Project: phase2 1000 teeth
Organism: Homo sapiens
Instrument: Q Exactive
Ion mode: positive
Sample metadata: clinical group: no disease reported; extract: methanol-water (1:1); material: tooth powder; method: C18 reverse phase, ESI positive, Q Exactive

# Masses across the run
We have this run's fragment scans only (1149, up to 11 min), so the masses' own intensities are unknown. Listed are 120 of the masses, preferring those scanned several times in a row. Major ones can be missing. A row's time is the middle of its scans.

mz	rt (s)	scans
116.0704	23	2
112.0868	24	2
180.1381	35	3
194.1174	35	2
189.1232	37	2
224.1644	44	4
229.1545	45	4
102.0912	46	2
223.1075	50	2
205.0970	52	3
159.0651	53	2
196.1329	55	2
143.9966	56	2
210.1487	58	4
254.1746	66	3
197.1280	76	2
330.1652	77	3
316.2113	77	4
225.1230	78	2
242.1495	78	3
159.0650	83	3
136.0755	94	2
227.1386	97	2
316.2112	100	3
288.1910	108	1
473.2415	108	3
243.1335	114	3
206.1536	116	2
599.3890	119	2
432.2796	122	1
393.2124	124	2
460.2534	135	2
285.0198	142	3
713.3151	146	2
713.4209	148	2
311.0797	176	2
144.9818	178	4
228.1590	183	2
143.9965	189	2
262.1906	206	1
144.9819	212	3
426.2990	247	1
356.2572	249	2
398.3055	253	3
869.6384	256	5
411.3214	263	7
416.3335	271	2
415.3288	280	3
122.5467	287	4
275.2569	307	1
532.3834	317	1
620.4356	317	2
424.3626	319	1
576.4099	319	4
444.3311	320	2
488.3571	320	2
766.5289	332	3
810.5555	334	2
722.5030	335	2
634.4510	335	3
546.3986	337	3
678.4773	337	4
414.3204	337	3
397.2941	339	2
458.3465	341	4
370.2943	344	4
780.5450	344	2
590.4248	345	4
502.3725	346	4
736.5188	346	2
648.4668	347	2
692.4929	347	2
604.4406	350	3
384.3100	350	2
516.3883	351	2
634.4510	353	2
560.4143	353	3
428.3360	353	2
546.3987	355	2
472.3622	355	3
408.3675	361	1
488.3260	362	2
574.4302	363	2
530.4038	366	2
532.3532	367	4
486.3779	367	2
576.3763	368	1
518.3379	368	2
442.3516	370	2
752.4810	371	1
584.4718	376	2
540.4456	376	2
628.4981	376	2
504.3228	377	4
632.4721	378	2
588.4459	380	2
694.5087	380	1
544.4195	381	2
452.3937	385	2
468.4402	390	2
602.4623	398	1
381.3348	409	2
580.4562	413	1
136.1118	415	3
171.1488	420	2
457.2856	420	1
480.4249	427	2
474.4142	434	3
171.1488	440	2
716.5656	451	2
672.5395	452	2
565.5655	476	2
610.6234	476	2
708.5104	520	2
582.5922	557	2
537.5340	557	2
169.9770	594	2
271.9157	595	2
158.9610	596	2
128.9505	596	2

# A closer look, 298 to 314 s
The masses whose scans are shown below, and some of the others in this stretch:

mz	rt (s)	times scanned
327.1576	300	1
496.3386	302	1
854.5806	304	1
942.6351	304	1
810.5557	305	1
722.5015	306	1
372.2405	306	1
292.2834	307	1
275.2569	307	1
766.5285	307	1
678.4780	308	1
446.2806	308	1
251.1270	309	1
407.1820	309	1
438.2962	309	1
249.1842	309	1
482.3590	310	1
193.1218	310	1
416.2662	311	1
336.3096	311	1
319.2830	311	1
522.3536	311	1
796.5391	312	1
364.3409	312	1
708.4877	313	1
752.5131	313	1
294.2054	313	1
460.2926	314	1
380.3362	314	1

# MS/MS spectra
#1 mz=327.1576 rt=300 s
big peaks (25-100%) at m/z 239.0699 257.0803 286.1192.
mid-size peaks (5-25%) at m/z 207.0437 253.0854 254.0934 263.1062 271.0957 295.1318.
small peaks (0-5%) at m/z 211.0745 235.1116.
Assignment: Composition C20H23O4+; not identified further.
Peaks: 211.0745 C14H11O2+; 235.1116 C17H15O+ (loss of C3H8O3); 239.0699 C15H11O3+ (loss of C5H12O); 253.0854 C16H13O3+ (loss of C4H10O); 254.0934 C16H14O3+•; 257.0803 C15H13O4+ (loss of C5H10); 263.1062 C18H15O2+; 271.0957 C16H15O4+ (loss of C4H8); 286.1192 C17H18O4+•; 295.1318 C19H19O3+ (loss of CH4O)

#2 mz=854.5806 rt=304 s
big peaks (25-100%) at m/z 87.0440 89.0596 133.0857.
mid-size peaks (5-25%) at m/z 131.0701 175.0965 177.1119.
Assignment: Tentatively CCCCCCCCCc1ccc(OCCOCCOCCOCCOCCOCCOCCOCCOCCOCCOCCOCCOCCOCCO)cc1 or a related isomer (C43H80O15, [M+NH4]+).
Peaks: 87.0440 C4H7O2+; 89.0596 C4H9O2+; 131.0701 C6H11O3+; 133.0857 C6H13O3+; 175.0965 C8H15O4+; 177.1119 C8H17O4+
Possible structures for C43H80O15 [M+NH4]+ (probability): 0.33 CCCCCCCCCc1ccc(OCCOCCOCCOCCOCCOCCOCCOCCOCCOCCOCCOCCOCCOCCO)cc1; 0.06 CCC(C)CCC(CC)c1ccc(OCCOCCOCCOCCOCCOCCOCCOCCOCCOCCOCCOCCOCCOCCO)cc1; 0.04 CCCCCCC(C)(C)c1ccc(OCCOCCOCCOCCOCCOCCOCCOCCOCCOCCOCCOCCOCCOCCO)cc1; 0.57 not listed

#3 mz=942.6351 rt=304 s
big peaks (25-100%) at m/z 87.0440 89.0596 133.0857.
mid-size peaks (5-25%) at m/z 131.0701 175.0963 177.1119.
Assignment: Tentatively CCCCCCCCCc1ccc(OCCOCCOCCOCCOCCOCCOCCOCCOCCOCCOCCOCCOCCOCCOCCOCCO)cc1 (C47H88O17, [M+NH4]+).
Peaks: 87.0440 C4H7O2+; 89.0596 C4H9O2+; 131.0701 C6H11O3+; 133.0857 C6H13O3+; 175.0963 C8H15O4+; 177.1119 C8H17O4+
Possible structures for C47H88O17 [M+NH4]+ (probability): 0.50 CCCCCCCCCc1ccc(OCCOCCOCCOCCOCCOCCOCCOCCOCCOCCOCCOCCOCCOCCOCCOCCO)cc1; 0.04 CCCCCCC(C)(C)c1ccc(OCCOCCOCCOCCOCCOCCOCCOCCOCCOCCOCCOCCOCCOCCOCCOCCO)cc1; 0.04 CCCC(C)(CC(C)C)c1ccc(OCCOCCOCCOCCOCCOCCOCCOCCOCCOCCOCCOCCOCCOCCOCCOCCO)cc1; 0.03 CCCCCC(C)(CC)c1ccc(OCCOCCOCCOCCOCCOCCOCCOCCOCCOCCOCCOCCOCCOCCOCCOCCO)cc1; 0.39 not listed

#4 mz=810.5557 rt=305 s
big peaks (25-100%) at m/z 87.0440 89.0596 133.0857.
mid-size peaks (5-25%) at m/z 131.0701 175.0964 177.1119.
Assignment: Tentatively CCCCCCCCCc1ccc(OCCOCCOCCOCCOCCOCCOCCOCCOCCOCCOCCOCCOCCO)cc1 or a related isomer (C41H76O14, [M+NH4]+).
Peaks: 87.0440 C4H7O2+; 89.0596 C4H9O2+; 131.0701 C6H11O3+; 133.0857 C6H13O3+; 175.0964 C8H15O4+; 177.1119 C8H17O4+
Possible structures for C41H76O14 [M+NH4]+ (probability): 0.23 CCCCCCCCCc1ccc(OCCOCCOCCOCCOCCOCCOCCOCCOCCOCCOCCOCCOCCO)cc1; 0.05 CCCCCCC(C)(C)c1ccc(OCCOCCOCCOCCOCCOCCOCCOCCOCCOCCOCCOCCOCCO)cc1; 0.05 CCC(C)CCC(CC)c1ccc(OCCOCCOCCOCCOCCOCCOCCOCCOCCOCCOCCOCCOCCO)cc1; 0.03 CCCCCC(C)(CC)c1ccc(OCCOCCOCCOCCOCCOCCOCCOCCOCCOCCOCCOCCOCCO)cc1; 0.64 not listed

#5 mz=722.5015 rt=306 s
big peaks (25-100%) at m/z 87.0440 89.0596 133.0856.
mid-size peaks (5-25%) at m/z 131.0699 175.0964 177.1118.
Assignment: Ion C37H72NO12+, likely [M+NH4]+ of C37H68O12; structure open.
Peaks: 87.0440 C4H7O2+; 89.0596 C4H9O2+; 131.0699 C6H11O3+; 133.0856 C6H13O3+; 175.0964 C8H15O4+; 177.1118 C8H17O4+
Possible structures for C37H68O12 [M+NH4]+ (probability): 0.50 CCCCCCCCCc1ccc(OCCOCCOCCOCCOCCOCCOCCOCCOCCOCCOCCO)cc1; 0.50 not listed

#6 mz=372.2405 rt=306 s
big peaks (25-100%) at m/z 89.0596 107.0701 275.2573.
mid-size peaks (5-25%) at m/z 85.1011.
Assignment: [M+NH4]+ of C16H34O6S; probably 2-(2-dodecoxyethoxy)ethyl hydrogen sulfate, CCCCCCCCCCCCOCCOCCOS(=O)(=O)O or a near isomer. Class: Organic sulfuric acids and derivatives.
Peaks: 85.1011 C6H13+; 89.0596 C4H9O2+; 107.0701 C4H11O3+; 275.2573 C16H35O3+ (loss of H3NO3S)

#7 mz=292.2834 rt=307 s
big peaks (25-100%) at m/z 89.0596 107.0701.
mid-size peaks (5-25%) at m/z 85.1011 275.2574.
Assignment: Tentatively 2-(2-dodecoxyethoxy)ethanol, CCCCCCCCCCCCOCCOCCO or a related isomer (C16H34O3, [M+NH4]+).
Peaks: 85.1011 C6H13+; 107.0701 C4H11O3+; 275.2574 C16H35O3+ (loss of NH3)

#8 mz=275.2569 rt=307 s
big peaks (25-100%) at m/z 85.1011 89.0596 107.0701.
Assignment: Elutes with scan 7, and the two masses fit one molecule, C16H34O3, as [M+NH4]+ there and [M+H]+ here. [M+H]+ of C16H34O3; probably 2-(2-dodecoxyethoxy)ethanol, CCCCCCCCCCCCOCCOCCO or a near isomer.
Peaks: 85.1011 C6H13+; 107.0701 C4H11O3+

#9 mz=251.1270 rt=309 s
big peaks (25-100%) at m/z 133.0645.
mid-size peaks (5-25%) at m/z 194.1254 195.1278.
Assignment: Ion C14H19O4+, likely [M+H]+ of C14H18O4; structure open. Class: Benzene and substituted derivatives.
Peaks: 133.0645 C9H9O+

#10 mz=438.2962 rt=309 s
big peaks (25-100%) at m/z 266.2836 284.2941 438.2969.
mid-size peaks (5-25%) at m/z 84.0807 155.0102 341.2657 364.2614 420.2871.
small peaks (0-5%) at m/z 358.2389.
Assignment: Lipid LPE O-16:1 (C21H44NO6P, [M+H]+), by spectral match.
Peaks: 84.0807 C5H10N+; 155.0102 C3H8O5P+; 266.2836 C18H36N+; 284.2941 C18H38NO+; 364.2614 C18H39NO4P+ (loss of C3H6O2); 420.2871 C21H43NO5P+ (loss of H2O); 438.2969 C21H45NO6P+ precursor

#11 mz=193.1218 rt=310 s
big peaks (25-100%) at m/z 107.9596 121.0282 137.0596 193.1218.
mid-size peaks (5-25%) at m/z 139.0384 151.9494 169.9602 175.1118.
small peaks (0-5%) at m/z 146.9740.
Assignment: Ion formula probably C12H17O2+.

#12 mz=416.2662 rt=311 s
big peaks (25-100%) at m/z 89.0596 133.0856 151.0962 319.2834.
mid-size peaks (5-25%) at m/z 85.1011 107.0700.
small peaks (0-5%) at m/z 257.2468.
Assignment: [M+NH4]+ of C18H38O7S; probably 2-[2-(2-dodecoxyethoxy)ethoxy]ethyl hydrogen sulfate, CCCCCCCCCCCCOCCOCCOCCOS(=O)(=O)O or a near isomer. Class: Organic sulfuric acids and derivatives.
Peaks: 85.1011 C6H13+; 89.0596 C4H9O2+; 107.0700 C4H11O3+; 133.0856 C6H13O3+; 151.0962 C6H15O4+; 257.2468 C16H33O2+; 319.2834 C18H39O4+ (loss of H3NO3S)

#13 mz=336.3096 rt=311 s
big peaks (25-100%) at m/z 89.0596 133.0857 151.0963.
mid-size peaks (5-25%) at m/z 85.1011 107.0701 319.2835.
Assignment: [M+NH4]+ of C18H38O4; probably Triethylene Glycol Monododecyl Ether, CCCCCCCCCCCCOCCOCCOCCO or a near isomer. Class: Organooxygen compounds.
Peaks: 85.1011 C6H13+; 107.0701 C4H11O3+; 151.0963 C6H15O4+; 319.2835 C18H39O4+ (loss of NH3)

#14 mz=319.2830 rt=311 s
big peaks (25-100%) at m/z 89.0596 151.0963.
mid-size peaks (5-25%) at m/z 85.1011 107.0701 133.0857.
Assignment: Elutes with scan 13, and together they fit one molecule, C18H38O4, as [M+NH4]+ there and [M+H]+ here. C18H38O4, [M+H]+: Triethylene Glycol Monododecyl Ether or an isomer (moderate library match). CCCCCCCCCCCCOCCOCCOCCO Chain, branch and double-bond positions are not determined.
Peaks: 85.1011 C6H13+; 107.0701 C4H11O3+; 151.0963 C6H15O4+

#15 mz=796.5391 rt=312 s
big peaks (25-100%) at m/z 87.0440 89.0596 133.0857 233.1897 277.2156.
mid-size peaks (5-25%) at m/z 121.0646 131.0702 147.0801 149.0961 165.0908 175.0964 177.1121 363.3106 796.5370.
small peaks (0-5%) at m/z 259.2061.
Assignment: Ion C40H78NO14+, likely [M+NH4]+ of C40H74O14; structure open. Class: Benzene and substituted derivatives.
Peaks: 87.0440 C4H7O2+; 89.0596 C4H9O2+; 121.0646 C8H9O+; 131.0702 C6H11O3+; 133.0857 C6H13O3+; 147.0801 C10H11O+; 149.0961 C10H13O+; 165.0908 C10H13O2+; 175.0964 C8H15O4+; 177.1121 C8H17O4+; 233.1897 C16H25O+; 259.2061 C18H27O+; 277.2156 C18H29O2+; 363.3106 C20H43O5+; 796.5370 C40H78NO14+ precursor
Possible structures for C40H74O14 [M+NH4]+ (probability): 0.48 Triton X-100.13, CC(C)(C)CC(C)(C)c1ccc(OCCOCCOCCOCCOCCOCCOCCOCCOCCOCCOCCOCCOCCO)cc1; 0.15 CCCCCCCCc1ccc(OCCOCCOCCOCCOCCOCCOCCOCCOCCOCCOCCOCCOCCO)cc1; 0.37 not listed

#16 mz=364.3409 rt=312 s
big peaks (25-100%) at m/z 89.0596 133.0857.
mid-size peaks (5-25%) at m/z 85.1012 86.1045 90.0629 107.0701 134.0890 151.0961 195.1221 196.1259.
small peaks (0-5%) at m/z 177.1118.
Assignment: Tentatively 2-[2-(2-tetradecoxyethoxy)ethoxy]ethanol, CCCCCCCCCCCCCCOCCOCCOCCO or a related isomer (C20H42O4, [M+NH4]+). Class: Organooxygen compounds.
Peaks: 85.1012 C6H13+; 107.0701 C4H11O3+; 151.0961 C6H15O4+

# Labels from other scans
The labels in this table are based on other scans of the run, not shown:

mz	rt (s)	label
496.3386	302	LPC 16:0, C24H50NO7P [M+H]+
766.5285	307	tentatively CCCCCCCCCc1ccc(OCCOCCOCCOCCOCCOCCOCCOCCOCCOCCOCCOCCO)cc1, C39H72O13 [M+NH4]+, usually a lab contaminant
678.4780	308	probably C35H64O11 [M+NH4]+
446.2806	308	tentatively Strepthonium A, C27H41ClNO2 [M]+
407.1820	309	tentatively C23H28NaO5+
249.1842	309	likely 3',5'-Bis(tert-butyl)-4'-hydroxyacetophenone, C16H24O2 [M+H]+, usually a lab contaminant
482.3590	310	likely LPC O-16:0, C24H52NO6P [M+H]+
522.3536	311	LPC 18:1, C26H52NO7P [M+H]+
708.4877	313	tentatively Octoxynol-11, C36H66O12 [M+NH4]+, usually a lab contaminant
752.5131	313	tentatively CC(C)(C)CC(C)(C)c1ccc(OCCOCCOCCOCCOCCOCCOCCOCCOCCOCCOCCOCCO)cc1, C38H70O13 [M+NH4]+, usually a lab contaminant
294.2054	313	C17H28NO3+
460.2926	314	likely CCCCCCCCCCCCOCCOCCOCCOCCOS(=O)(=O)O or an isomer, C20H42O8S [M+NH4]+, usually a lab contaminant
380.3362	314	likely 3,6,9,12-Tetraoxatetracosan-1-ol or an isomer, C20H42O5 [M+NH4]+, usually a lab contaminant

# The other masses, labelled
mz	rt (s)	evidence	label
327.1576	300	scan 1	C20H23O4+
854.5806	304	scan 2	tentatively CCCCCCCCCc1ccc(OCCOCCOCCOCCOCCOCCOCCOCCOCCOCCOCCOCCOCCOCCO)cc1 or an isomer, C43H80O15 [M+NH4]+, usually a lab contaminant
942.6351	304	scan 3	tentatively CCCCCCCCCc1ccc(OCCOCCOCCOCCOCCOCCOCCOCCOCCOCCOCCOCCOCCOCCOCCOCCO)cc1, C47H88O17 [M+NH4]+, usually a lab contaminant
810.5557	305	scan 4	tentatively CCCCCCCCCc1ccc(OCCOCCOCCOCCOCCOCCOCCOCCOCCOCCOCCOCCOCCO)cc1 or an isomer, C41H76O14 [M+NH4]+, usually a lab contaminant
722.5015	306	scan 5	probably C37H68O12 [M+NH4]+
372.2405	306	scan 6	likely 2-(2-dodecoxyethoxy)ethyl hydrogen sulfate or an isomer, C16H34O6S [M+NH4]+, usually a lab contaminant
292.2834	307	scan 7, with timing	probably [M+NH4]+ of the molecule that gives 275.2569 (likely 2-(2-dodecoxyethoxy)ethanol or an isomer), usually a lab contaminant
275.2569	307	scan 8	likely 2-(2-dodecoxyethoxy)ethanol or an isomer, C16H34O3 [M+H]+, usually a lab contaminant
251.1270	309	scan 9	probably C14H18O4 [M+H]+
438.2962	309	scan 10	putatively LPE O-16:1, C21H44NO6P [M+H]+
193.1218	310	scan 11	tentatively C12H17O2+
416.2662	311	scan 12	likely 2-[2-(2-dodecoxyethoxy)ethoxy]ethyl hydrogen sulfate or an isomer, C18H38O7S [M+NH4]+, usually a lab contaminant
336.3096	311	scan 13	likely Triethylene Glycol Monododecyl Ether or an isomer, C18H38O4 [M+NH4]+, usually a lab contaminant
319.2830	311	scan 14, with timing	probably [M+H]+ of the molecule that gives 336.3096 (likely Triethylene Glycol Monododecyl Ether or an isomer), usually a lab contaminant
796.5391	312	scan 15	probably C40H74O14 [M+NH4]+, in a PEG-type series, so probably a contaminant
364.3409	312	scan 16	tentatively 2-[2-(2-tetradecoxyethoxy)ethoxy]ethanol or an isomer, C20H42O4 [M+NH4]+, usually a lab contaminant

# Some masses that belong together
- At 307 s, 2 masses probably come from one molecule, likely 2-(2-dodecoxyethoxy)ethanol or an isomer (C16H34O3), usually a lab contaminant: 275.2569 [M+H]+ and 292.2834 [M+NH4]+.
- At 311 s, 2 masses probably come from one molecule, likely Triethylene Glycol Monododecyl Ether or an isomer (C18H38O4), usually a lab contaminant: 336.3096 [M+NH4]+ and 319.2830 [M+H]+.